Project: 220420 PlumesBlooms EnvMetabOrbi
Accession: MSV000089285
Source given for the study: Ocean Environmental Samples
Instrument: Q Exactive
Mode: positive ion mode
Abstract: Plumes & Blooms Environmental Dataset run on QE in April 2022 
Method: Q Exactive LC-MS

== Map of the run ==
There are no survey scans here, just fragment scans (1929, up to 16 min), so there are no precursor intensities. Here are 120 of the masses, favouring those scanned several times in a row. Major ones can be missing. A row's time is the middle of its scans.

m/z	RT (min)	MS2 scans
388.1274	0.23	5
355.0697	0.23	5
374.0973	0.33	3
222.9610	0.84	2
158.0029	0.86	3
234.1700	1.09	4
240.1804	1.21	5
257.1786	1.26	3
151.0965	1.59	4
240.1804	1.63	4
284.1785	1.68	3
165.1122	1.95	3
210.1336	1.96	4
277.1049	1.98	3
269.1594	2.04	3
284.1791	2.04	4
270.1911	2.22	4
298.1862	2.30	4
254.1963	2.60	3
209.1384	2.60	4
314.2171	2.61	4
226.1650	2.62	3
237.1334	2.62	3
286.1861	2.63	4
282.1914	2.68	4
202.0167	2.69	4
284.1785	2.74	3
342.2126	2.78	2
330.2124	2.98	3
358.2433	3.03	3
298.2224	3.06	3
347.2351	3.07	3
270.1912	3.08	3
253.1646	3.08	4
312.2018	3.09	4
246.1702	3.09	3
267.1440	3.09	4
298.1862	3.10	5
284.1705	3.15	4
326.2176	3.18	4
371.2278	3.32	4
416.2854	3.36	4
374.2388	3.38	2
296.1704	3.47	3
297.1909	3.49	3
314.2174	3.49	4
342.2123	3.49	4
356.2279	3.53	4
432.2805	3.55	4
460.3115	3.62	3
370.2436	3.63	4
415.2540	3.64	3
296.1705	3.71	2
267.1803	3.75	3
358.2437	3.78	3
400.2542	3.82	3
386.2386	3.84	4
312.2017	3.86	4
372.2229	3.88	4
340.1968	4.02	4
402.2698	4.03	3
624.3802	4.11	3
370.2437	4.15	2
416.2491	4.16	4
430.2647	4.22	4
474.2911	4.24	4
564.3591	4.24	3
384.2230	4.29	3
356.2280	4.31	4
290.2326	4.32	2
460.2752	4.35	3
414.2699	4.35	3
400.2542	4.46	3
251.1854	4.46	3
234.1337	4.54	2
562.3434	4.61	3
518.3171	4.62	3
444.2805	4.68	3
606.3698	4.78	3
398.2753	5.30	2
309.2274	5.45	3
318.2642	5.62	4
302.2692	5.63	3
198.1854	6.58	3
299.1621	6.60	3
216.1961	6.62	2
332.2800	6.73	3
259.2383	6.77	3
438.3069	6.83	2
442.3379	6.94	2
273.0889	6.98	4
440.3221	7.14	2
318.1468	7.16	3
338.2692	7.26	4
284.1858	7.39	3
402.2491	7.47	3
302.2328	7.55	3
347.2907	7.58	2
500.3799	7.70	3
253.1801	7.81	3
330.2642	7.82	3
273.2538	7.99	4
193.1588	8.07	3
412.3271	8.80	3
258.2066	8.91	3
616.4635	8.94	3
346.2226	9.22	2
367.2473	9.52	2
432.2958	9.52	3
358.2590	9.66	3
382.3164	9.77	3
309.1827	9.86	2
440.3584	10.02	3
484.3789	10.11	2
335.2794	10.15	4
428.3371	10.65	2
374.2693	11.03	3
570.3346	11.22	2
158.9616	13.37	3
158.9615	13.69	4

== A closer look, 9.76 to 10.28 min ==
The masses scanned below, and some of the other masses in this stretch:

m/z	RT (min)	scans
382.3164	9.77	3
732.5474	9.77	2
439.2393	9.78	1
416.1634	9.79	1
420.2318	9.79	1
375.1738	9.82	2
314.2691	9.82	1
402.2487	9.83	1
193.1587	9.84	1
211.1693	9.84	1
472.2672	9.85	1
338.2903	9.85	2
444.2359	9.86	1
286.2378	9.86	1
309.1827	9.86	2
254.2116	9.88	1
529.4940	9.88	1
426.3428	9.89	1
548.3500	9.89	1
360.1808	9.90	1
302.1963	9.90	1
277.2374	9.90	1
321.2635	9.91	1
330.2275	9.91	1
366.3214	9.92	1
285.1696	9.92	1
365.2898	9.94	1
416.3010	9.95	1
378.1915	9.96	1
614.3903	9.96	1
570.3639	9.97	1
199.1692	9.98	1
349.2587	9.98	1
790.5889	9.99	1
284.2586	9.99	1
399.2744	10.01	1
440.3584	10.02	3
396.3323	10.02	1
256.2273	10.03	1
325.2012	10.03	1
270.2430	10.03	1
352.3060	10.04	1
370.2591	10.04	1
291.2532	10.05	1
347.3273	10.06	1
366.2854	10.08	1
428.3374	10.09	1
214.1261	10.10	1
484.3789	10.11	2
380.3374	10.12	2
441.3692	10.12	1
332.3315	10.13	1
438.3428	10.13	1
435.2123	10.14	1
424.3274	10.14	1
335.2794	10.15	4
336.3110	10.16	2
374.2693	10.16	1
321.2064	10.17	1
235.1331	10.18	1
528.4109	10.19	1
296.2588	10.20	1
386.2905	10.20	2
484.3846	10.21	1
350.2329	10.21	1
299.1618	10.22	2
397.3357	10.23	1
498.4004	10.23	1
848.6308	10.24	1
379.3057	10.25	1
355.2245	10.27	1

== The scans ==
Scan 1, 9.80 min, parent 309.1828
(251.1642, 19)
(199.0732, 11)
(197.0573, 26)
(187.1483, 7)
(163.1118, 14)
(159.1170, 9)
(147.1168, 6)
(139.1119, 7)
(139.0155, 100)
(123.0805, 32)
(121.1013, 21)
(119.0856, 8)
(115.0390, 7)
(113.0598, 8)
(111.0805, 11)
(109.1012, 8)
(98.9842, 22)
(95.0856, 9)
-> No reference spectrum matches. Ranked ion formulas (unconfirmed): C14H30O5P+ 0.30. By mass alone: 163.1118 C11H15O+, 159.1170 C12H15+, 147.1168 C11H15+, 139.1119 C9H15O+, 123.0805 C8H11O+, 121.1013 C9H13+, 119.0856 C9H11+, 115.0390 C5H7O3+, 113.0598 C6H9O2+, 111.0805 C7H11O+, 109.1012 C8H13+, 95.0856 C7H11+.

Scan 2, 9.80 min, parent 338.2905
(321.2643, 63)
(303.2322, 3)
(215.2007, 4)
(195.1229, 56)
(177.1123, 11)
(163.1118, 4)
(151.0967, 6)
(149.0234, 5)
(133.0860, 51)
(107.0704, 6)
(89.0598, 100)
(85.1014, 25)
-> Likely formula C17H36O5 ([M+NH4]+, ion C17H40NO5+). (p = 0.99).
Ranked candidates for C17H36O5 [M+NH4]+: 2-[2-[2-(2-nonoxyethoxy)ethoxy]ethoxy]ethanol, CCCCCCCCCOCCOCCOCCOCCO (0.34) | 2-[2-[2-[2-(7-methyloctoxy)ethoxy]ethoxy]ethoxy]ethanol, CC(C)CCCCCCOCCOCCOCCOCCO (0.06) | not listed (0.60)
Peak assignments: 85.1014 C6H13+ | 107.0704 C4H11O3+ | 151.0967 C6H15O4+ | 163.1118 C11H15O+ | 195.1229 C8H19O5+ | 321.2643 C17H37O5+

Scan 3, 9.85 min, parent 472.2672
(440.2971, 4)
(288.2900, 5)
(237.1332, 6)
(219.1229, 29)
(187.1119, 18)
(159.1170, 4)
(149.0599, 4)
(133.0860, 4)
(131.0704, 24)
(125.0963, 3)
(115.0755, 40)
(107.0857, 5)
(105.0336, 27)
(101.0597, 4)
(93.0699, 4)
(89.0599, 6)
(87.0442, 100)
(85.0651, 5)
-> Best ion formula, uncertain: C20H43NO9P+. This ion alone may not settle the call. (p = 0.58).
Peak assignments: 85.0651 C5H9O+ | 87.0442 C4H7O2+ | 89.0599 C4H9O2+ | 93.0699 C7H9+ | 101.0597 C5H9O2+ | 105.0336 C7H5O+ | 107.0857 C8H11+ | 115.0755 C6H11O2+ | 131.0704 C6H11O3+ | 149.0599 C9H9O2+ | 187.1119 C13H15O+ | 219.1229 C10H19O5+ | 237.1332 C10H21O6+ | 288.2900 C17H38NO2+

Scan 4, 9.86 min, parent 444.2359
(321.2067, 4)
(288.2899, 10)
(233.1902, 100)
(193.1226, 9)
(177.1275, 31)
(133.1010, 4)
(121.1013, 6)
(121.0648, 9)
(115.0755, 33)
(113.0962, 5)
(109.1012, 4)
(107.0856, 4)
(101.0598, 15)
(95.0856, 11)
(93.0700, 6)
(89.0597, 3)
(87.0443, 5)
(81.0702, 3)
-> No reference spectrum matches. Ranked ion formulas (unconfirmed): C18H39NO9P+ 0.13. By mass alone: 121.1013 C9H13+, 121.0648 C8H9O+, 115.0755 C6H11O2+, 101.0598 C5H9O2+, 95.0856 C7H11+, 93.0700 C7H9+, 87.0443 C4H7O2+.

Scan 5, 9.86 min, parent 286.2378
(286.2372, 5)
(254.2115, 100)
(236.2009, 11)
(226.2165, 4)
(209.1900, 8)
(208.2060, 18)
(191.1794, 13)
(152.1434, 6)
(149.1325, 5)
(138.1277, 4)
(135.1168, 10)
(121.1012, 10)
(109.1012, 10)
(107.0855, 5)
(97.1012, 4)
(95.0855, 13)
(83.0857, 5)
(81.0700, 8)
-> Ion formula C16H32NO3+; adduct and structure open. (p = 1.00).
Peak assignments: 81.0700 C6H9+ | 83.0857 C6H11+ | 95.0855 C7H11+ | 97.1012 C7H13+ | 107.0855 C8H11+ | 109.1012 C8H13+ | 121.1012 C9H13+ | 135.1168 C10H15+ | 138.1277 C9H16N+ | 149.1325 C11H17+ | 152.1434 C10H18N+ | 191.1794 C14H23+ | 208.2060 C14H26N+ | 209.1900 C14H25O+ | 236.2009 C15H26NO+ | 254.2115 C15H28NO2+ | 286.2372 C16H32NO3+ precursor

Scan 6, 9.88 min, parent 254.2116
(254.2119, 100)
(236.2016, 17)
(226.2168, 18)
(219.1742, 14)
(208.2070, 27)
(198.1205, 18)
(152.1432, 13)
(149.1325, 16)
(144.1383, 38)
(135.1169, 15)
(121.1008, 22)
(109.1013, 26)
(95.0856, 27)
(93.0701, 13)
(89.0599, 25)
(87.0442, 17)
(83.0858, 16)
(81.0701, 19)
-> Ion formula C15H28NO2+; adduct and structure open. (p = 0.96).
Peak assignments: 81.0701 C6H9+ | 83.0858 C6H11+ | 87.0442 C4H7O2+ | 93.0701 C7H9+ | 95.0856 C7H11+ | 109.1013 C8H13+ | 121.1008 C9H13+ | 135.1169 C10H15+ | 144.1383 C8H18NO+ | 149.1325 C11H17+ | 152.1432 C10H18N+ | 208.2070 C14H26N+ | 219.1742 C15H23O+ | 226.2168 C14H28NO+ | 236.2016 C15H26NO+ | 254.2119 C15H28NO2+ precursor

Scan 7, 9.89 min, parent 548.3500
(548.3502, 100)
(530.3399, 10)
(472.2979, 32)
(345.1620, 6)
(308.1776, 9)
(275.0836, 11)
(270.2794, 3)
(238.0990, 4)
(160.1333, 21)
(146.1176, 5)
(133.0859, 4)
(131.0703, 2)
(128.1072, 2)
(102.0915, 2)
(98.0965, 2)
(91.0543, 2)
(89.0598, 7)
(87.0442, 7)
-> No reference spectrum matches. No confident formula. Neutral losses: H2O to 530.3399. By mass alone: 160.1333 C8H18NO2+, 146.1176 C7H16NO2+, 131.0703 C6H11O3+, 128.1072 C7H14NO+, 102.0915 C5H12NO+, 98.0965 C6H12N+, 91.0543 C7H7+, 89.0598 C4H9O2+, 87.0442 C4H7O2+.

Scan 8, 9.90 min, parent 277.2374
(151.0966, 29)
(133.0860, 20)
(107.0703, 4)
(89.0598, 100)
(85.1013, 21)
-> Ion formula C15H33O4+; adduct and structure open. (p = 1.00).
Peak assignments: 85.1013 C6H13+ | 151.0966 C6H15O4+

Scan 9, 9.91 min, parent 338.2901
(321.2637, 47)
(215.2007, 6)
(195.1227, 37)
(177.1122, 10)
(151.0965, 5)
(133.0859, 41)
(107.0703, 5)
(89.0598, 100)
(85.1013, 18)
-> Likely formula C17H36O5 ([M+NH4]+, ion C17H40NO5+). (p = 1.00).
Ranked candidates for C17H36O5 [M+NH4]+: 2-[2-[2-(2-nonoxyethoxy)ethoxy]ethoxy]ethanol, CCCCCCCCCOCCOCCOCCOCCO (0.34) | 2-[2-[2-[2-(7-methyloctoxy)ethoxy]ethoxy]ethoxy]ethanol, CC(C)CCCCCCOCCOCCOCCOCCO (0.06) | not listed (0.60)
Peak assignments: 85.1013 C6H13+ | 107.0703 C4H11O3+ | 151.0965 C6H15O4+ | 195.1227 C8H19O5+ | 321.2637 C17H37O5+

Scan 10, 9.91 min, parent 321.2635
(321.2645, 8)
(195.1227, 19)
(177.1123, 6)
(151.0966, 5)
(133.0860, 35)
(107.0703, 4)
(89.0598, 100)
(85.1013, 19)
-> Appears at about the same time as scan 2, and the two masses fit one molecule, C17H36O5, as [M+NH4]+ there and [M+H]+ here. That would make the ion C17H37O5+.
Peak assignments: 85.1013 C6H13+ | 151.0966 C6H15O4+ | 195.1227 C8H19O5+ | 321.2645 C17H37O5+ precursor

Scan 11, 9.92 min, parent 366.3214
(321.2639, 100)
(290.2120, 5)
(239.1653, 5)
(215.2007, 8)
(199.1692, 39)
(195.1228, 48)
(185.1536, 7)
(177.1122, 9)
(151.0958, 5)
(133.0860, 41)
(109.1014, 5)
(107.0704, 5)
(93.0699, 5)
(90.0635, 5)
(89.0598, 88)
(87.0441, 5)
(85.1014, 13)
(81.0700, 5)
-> Likely formula C19H40O5 ([M+NH4]+, ion C19H44NO5+). (p = 0.97).
Ranked candidates for C19H40O5 [M+NH4]+: 2-[2-[2-(2-undecoxyethoxy)ethoxy]ethoxy]ethanol, CCCCCCCCCCCOCCOCCOCCOCCO (0.23) | not listed (0.77)
Peak assignments: 81.0700 C6H9+ | 85.1014 C6H13+ | 87.0441 C4H7O2+ | 93.0699 C7H9+ | 107.0704 C4H11O3+ | 109.1014 C8H13+ | 151.0958 C6H15O4+ | 185.1536 C11H21O2+ | 195.1228 C8H19O5+ | 199.1692 C12H23O2+ | 321.2639 C17H37O5+

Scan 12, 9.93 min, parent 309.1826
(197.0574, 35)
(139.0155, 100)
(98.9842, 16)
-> Best ion formula, uncertain: C14H30O5P+. (p = 0.59).
Peak assignments: 98.9842 H4O4P+ | 139.0155 C3H8O4P+ | 197.0574 C6H14O5P+

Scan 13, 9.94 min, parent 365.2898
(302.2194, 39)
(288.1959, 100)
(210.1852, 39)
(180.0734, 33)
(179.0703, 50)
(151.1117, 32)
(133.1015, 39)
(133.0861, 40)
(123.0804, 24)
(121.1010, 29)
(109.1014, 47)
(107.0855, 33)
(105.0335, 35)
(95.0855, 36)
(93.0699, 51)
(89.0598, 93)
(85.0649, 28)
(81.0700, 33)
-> Best ion formula, uncertain: C19H41O6+. This ion alone may not settle the call. (p = 0.84).
Peak assignments: 81.0700 C6H9+ | 85.0649 C5H9O+ | 89.0598 C4H9O2+ | 93.0699 C7H9+ | 95.0855 C7H11+ | 105.0335 C7H5O+ | 107.0855 C8H11+ | 109.1014 C8H13+ | 121.1010 C9H13+ | 123.0804 C8H11O+ | 151.1117 C10H15O+

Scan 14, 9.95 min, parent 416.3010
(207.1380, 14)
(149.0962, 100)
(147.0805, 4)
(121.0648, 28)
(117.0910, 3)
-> Best ion formula, uncertain: C22H42NO6+. (p = 0.67).
Peak assignments: 121.0648 C8H9O+ | 149.0962 C10H13O+ | 207.1380 C13H19O2+

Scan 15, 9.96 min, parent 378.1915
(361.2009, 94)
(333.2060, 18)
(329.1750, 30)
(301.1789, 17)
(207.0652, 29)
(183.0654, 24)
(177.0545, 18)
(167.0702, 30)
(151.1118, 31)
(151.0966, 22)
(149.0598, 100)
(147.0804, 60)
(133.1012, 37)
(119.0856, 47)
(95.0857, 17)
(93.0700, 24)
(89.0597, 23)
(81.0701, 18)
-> Likely formula C20H24O6 ([M+NH4]+, ion C20H28NO6+). (p = 0.77).
Ranked candidates for C20H24O6 [M+NH4]+: Sculponeatin A, C=C1C(=O)C23CC1CC(O)C2C12COC4OCC(C)(CCC1OC3=O)C42 (0.20) | not listed (0.80)
Peak assignments: 81.0701 C6H9+ | 89.0597 C4H9O2+ | 93.0700 C7H9+ | 95.0857 C7H11+ | 119.0856 C9H11+ | 147.0804 C10H11O+ | 149.0598 C9H9O2+ | 151.0966 C6H15O4+ | 151.1118 C10H15O+ | 167.0702 C9H11O3+ | 177.0545 C10H9O3+ | 183.0654 C9H11O4+ | 207.0652 C11H11O4+

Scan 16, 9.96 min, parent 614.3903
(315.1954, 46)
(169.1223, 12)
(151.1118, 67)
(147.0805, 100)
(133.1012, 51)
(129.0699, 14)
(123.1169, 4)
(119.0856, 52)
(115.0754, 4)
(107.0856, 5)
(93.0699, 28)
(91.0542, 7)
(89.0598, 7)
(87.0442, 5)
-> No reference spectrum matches. Ranked ion formulas (unconfirmed): C32H56NO10+ 0.79. The first would be C32H52O10 as [M+NH4]+. Under C32H56NO10+: fragment formulas: 315.1954 C20H27O3+, 169.1223 C10H17O2+, 151.1118 C10H15O+, 147.0805 C10H11O+, 129.0699 C10H9+, 119.0856 C9H11+, 107.0856 C8H11+, 93.0699 C7H9+, 91.0542 C7H7+, 89.0598 C4H9O2+, 87.0442 C4H7O2+.

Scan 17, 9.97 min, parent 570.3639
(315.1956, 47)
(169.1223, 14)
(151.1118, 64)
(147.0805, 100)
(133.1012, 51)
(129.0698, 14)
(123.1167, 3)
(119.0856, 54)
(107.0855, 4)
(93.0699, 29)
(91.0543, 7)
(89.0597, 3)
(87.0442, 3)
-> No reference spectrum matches. Ranked ion formulas (unconfirmed): C30H52NO9+ 0.78. Under C30H52NO9+: assigned product ions: 169.1223 C10H17O2+, 151.1118 C10H15O+, 147.0805 C10H11O+, 129.0698 C10H9+, 119.0856 C9H11+, 107.0855 C8H11+, 93.0699 C7H9+, 91.0543 C7H7+.

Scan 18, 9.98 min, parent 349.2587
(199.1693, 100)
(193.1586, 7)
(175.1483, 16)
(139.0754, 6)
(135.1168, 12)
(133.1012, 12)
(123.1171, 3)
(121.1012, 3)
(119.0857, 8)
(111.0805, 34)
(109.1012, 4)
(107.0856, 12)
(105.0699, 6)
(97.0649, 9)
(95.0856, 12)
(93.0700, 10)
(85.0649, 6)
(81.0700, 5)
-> Best ion formula, uncertain: C18H37O6+. (p = 0.57).
Peak assignments: 81.0700 C6H9+ | 85.0649 C5H9O+ | 93.0700 C7H9+ | 95.0856 C7H11+ | 97.0649 C6H9O+ | 105.0699 C8H9+ | 107.0856 C8H11+ | 109.1012 C8H13+ | 111.0805 C7H11O+ | 119.0857 C9H11+ | 135.1168 C10H15+ | 139.0754 C8H11O2+ | 175.1483 C13H19+ | 199.1693 C12H23O2+

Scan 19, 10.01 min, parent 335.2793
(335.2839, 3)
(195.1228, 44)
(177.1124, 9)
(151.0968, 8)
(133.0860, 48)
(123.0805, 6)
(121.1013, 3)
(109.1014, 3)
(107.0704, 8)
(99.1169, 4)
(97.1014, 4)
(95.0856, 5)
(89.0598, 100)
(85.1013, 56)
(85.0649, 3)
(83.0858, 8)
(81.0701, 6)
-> Likely formula C18H38O5 ([M+H]+, ion C18H39O5+). (p = 0.98).
Peak assignments: 81.0701 C6H9+ | 83.0858 C6H11+ | 85.1013 C6H13+ | 95.0856 C7H11+ | 107.0704 C4H11O3+ | 123.0805 C8H11O+ | 151.0968 C6H15O4+ | 195.1228 C8H19O5+

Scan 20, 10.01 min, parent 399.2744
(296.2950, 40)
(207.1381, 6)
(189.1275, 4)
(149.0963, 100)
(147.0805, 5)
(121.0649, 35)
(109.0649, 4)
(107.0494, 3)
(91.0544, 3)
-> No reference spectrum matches. No confident formula. By mass alone: 149.0963 C10H13O+, 121.0649 C8H9O+.

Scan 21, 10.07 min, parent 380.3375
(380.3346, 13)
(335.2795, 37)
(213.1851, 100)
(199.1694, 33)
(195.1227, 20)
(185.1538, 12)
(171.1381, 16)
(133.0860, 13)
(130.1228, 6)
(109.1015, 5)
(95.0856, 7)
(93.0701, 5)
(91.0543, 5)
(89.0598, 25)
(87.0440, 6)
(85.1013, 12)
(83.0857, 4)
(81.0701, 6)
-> Ion formula C20H46NO5+; adduct and structure open. (p = 0.91).
Peak assignments: 81.0701 C6H9+ | 83.0857 C6H11+ | 85.1013 C6H13+ | 87.0440 C4H7O2+ | 91.0543 C7H7+ | 93.0701 C7H9+ | 95.0856 C7H11+ | 109.1015 C8H13+ | 171.1381 C10H19O2+ | 185.1538 C11H21O2+ | 195.1227 C8H19O5+ | 199.1694 C12H23O2+ | 335.2795 C18H39O5+ | 380.3346 C20H46NO5+ precursor

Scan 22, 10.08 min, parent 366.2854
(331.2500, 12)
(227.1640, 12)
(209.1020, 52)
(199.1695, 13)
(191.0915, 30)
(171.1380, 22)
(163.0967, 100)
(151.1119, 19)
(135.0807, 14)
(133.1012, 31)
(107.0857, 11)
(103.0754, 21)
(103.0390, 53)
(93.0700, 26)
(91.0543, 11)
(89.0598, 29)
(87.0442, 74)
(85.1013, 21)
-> Best ion formula, uncertain: C18H40NO6+. (p = 0.80).
Peak assignments: 85.1013 C6H13+ | 87.0442 C4H7O2+ | 89.0598 C4H9O2+ | 91.0543 C7H7+ | 93.0700 C7H9+ | 103.0390 C4H7O3+ | 103.0754 C5H11O2+ | 107.0857 C8H11+ | 135.0807 C9H11O+ | 151.1119 C10H15O+ | 163.0967 C7H15O4+ | 171.1380 C10H19O2+ | 191.0915 C8H15O5+ | 199.1695 C12H23O2+ | 209.1020 C8H17O6+

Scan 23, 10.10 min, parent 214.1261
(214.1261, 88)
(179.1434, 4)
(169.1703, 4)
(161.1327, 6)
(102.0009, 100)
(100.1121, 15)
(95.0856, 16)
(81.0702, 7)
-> Tentatively Octhilinone, CCCCCCCCn1sccc1=O or a related isomer (C11H19NOS, [M+H]+). (p = 0.68).
Ranked candidates for C11H19NOS [M+H]+: Octhilinone, CCCCCCCCn1sccc1=O (0.45) | not listed (0.55)
Peak assignments: 81.0702 C6H9+ | 95.0856 C7H11+ | 100.1121 C6H14N+ | 102.0009 C3H4NOS+ | 214.1261 C11H20NOS+ precursor

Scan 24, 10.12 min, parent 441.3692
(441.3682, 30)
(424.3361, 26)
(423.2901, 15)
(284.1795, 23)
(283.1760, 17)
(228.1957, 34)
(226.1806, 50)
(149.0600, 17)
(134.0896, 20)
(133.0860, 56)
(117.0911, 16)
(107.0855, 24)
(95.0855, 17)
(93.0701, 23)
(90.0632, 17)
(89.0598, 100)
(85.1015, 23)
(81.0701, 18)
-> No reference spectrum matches. No confident formula. By mass alone: 117.0911 C6H13O2+, 107.0855 C8H11+, 95.0855 C7H11+, 93.0701 C7H9+, 89.0598 C4H9O2+, 85.1015 C6H13+, 81.0701 C6H9+.

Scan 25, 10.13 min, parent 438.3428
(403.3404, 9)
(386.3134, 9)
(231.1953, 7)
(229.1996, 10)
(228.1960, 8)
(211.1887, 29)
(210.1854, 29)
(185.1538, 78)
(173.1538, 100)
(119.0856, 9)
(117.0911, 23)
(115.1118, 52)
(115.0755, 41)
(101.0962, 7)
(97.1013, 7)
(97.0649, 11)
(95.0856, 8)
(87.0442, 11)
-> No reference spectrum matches. Ranked ion formulas (unconfirmed): C22H48NO7+ 0.50. The first would be C22H44O7 as [M+NH4]+. Under C22H48NO7+: assigned product ions: 231.1953 C13H27O3+, 228.1960 C13H26NO2+, 210.1854 C13H24NO+, 185.1538 C11H21O2+, 173.1538 C10H21O2+, 119.0856 C9H11+, 117.0911 C6H13O2+, 115.1118 C7H15O+, 115.0755 C6H11O2+, 101.0962 C6H13O+, 97.1013 C7H13+, 97.0649 C6H9O+, 95.0856 C7H11+, 87.0442 C4H7O2+.

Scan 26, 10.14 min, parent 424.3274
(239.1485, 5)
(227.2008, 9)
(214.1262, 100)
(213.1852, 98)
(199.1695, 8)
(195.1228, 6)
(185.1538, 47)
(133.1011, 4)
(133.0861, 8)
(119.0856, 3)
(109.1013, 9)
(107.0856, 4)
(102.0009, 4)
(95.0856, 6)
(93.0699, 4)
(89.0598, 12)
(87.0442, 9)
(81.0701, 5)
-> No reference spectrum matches. No confident formula. By mass alone: 109.1013 C8H13+, 95.0856 C7H11+, 89.0598 C4H9O2+, 87.0442 C4H7O2+.

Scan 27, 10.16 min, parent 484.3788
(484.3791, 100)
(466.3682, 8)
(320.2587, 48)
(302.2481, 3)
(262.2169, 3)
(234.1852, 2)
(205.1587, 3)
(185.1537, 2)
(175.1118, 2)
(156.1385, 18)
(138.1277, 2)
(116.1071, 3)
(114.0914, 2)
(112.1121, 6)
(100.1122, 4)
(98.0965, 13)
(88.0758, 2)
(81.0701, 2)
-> Ion formula C31H50NO3+; adduct and structure open. (p = 0.99).
Peak assignments: 81.0701 C6H9+ | 98.0965 C6H12N+ | 100.1122 C6H14N+ | 112.1121 C7H14N+ | 116.1071 C6H14NO+ | 138.1277 C9H16N+ | 156.1385 C9H18NO+ | 185.1537 C11H21O2+ | 205.1587 C14H21O+ | 234.1852 C15H24NO+ | 262.2169 C17H28NO+ | 302.2481 C20H32NO+ | 320.2587 C20H34NO2+ | 466.3682 C31H48NO2+ | 484.3791 C31H50NO3+ precursor

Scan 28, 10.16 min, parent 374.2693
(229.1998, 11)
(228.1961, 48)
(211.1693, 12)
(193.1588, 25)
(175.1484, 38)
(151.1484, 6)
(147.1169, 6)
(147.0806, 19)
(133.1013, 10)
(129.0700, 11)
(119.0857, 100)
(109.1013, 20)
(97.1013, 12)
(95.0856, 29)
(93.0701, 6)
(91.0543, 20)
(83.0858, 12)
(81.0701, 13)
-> Ion formula C23H36NO3+; adduct and structure open. (p = 0.99).
Peak assignments: 81.0701 C6H9+ | 83.0858 C6H11+ | 91.0543 C7H7+ | 93.0701 C7H9+ | 95.0856 C7H11+ | 97.1013 C7H13+ | 109.1013 C8H13+ | 119.0857 C9H11+ | 129.0700 C10H9+ | 147.0806 C10H11O+ | 147.1169 C11H15+ | 151.1484 C11H19+ | 175.1484 C13H19+ | 193.1588 C13H21O+ | 211.1693 C13H23O2+ | 228.1961 C13H26NO2+

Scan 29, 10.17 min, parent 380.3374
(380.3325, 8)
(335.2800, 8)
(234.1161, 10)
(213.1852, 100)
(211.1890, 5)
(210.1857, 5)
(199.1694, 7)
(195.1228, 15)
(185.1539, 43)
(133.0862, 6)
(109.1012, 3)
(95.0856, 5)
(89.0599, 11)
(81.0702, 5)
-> Ion formula C20H46NO5+; adduct and structure open. Much of the strong signal is not assigned to this ion.

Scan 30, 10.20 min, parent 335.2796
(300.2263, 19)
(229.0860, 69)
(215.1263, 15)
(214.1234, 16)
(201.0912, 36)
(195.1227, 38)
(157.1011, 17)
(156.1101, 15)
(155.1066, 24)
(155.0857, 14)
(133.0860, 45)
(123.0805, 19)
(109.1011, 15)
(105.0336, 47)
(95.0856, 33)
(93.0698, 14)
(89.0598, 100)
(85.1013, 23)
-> Likely formula C18H38O5 ([M+H]+, ion C18H39O5+). A better scan would help confirm this. (p = 0.88).
Peak assignments: 85.1013 C6H13+ | 93.0698 C7H9+ | 95.0856 C7H11+ | 109.1011 C8H13+ | 123.0805 C8H11O+ | 155.1066 C9H15O2+ | 195.1227 C8H19O5+

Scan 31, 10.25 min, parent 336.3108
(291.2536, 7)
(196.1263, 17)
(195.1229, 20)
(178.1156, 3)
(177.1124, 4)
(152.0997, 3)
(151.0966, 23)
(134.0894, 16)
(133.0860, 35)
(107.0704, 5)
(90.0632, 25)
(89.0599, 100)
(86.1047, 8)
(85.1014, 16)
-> Likely Triethylene Glycol Monododecyl Ether, CCCCCCCCCCCCOCCOCCOCCO or a close isomer (C18H38O4, [M+NH4]+). (p = 0.78).
Ranked candidates for C18H38O4 [M+NH4]+: Triethylene Glycol Monododecyl Ether, CCCCCCCCCCCCOCCOCCOCCO (0.31) | not listed (0.69)
Peak assignments: 85.1014 C6H13+ | 107.0704 C4H11O3+ | 151.0966 C6H15O4+ | 291.2536 C16H35O4+

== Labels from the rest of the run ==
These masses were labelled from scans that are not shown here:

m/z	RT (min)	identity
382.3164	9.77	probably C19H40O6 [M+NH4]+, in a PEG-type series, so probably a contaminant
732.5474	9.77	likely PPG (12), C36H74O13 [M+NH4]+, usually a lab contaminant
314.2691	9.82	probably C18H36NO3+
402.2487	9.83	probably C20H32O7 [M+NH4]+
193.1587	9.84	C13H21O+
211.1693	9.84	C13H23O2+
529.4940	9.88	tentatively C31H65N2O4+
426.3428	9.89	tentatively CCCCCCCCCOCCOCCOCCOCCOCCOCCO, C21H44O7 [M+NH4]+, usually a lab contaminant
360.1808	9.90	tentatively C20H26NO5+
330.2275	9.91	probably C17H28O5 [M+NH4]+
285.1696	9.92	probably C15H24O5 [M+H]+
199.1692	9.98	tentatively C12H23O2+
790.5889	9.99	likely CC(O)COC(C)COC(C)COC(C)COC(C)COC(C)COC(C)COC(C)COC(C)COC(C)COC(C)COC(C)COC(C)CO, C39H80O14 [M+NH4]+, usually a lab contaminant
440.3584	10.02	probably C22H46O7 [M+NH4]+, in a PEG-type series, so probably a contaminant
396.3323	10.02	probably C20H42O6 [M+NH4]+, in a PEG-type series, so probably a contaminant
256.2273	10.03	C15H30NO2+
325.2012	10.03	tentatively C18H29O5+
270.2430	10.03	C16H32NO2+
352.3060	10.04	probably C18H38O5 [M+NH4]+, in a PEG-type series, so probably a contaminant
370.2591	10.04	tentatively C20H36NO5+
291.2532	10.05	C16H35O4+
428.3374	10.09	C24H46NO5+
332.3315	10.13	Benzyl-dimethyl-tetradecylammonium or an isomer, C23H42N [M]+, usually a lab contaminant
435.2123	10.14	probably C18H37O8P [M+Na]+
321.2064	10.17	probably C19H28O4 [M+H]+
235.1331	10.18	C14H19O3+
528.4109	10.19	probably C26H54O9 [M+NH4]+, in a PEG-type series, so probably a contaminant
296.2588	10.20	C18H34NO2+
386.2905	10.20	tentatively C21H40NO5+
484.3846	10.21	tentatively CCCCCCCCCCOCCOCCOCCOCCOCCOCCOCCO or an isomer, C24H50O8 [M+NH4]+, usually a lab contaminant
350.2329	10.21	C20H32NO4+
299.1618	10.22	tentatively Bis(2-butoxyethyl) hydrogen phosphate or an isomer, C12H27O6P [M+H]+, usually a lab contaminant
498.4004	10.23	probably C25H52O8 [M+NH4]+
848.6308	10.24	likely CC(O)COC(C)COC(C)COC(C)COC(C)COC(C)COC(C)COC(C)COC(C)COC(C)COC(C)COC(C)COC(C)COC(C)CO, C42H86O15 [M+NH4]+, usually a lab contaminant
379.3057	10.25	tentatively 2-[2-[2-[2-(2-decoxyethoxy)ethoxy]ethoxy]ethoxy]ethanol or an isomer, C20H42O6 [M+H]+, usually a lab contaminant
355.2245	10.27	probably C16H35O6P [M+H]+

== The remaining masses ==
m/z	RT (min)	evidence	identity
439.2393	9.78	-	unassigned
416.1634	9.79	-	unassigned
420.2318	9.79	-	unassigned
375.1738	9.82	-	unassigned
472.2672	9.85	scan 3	tentatively C20H43NO9P+
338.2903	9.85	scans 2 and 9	probably C17H36O5 [M+NH4]+, in a PEG-type series, so probably a contaminant
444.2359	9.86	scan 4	unassigned
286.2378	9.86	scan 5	C16H32NO3+
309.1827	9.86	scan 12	tentatively C14H30O5P+
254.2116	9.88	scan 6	C15H28NO2+, in a PEG-type series, so probably a contaminant
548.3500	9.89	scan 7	unassigned
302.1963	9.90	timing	probably [M+NH4]+ of the molecule that gives 285.1696 (C15H24O5)
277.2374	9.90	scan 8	C15H33O4+
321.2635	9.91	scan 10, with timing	probably [M+H]+ of the molecule that gives 338.2903 (C17H36O5), in a PEG-type series, so probably a contaminant
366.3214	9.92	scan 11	probably C19H40O5 [M+NH4]+
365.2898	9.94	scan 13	tentatively C19H41O6+
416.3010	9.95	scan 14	tentatively C22H42NO6+
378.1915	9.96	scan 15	probably C20H24O6 [M+NH4]+
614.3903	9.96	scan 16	unassigned
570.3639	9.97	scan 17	unassigned
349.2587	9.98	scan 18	tentatively C18H37O6+
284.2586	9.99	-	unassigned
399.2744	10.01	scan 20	unassigned
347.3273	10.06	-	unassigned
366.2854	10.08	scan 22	tentatively C18H40NO6+
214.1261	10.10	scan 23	tentatively Octhilinone or an isomer, C11H19NOS [M+H]+, usually a lab contaminant
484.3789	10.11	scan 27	C31H50NO3+
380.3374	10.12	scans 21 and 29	C20H46NO5+
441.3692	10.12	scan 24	unassigned
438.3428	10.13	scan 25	unassigned
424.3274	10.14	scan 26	unassigned
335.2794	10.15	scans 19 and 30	probably C18H38O5 [M+H]+
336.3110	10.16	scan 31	likely Triethylene Glycol Monododecyl Ether or an isomer, C18H38O4 [M+NH4]+, usually a lab contaminant
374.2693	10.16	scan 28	C23H36NO3+
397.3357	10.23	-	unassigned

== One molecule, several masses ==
- At 9.85 min, 2 masses probably come from one molecule, C17H36O5, in a PEG-type series, so probably a contaminant: 338.2903 [M+NH4]+ and 321.2635 [M+H]+.
- At 9.92 min, 2 masses probably come from one molecule, C15H24O5: 285.1696 [M+H]+ and 302.1963 [M+NH4]+.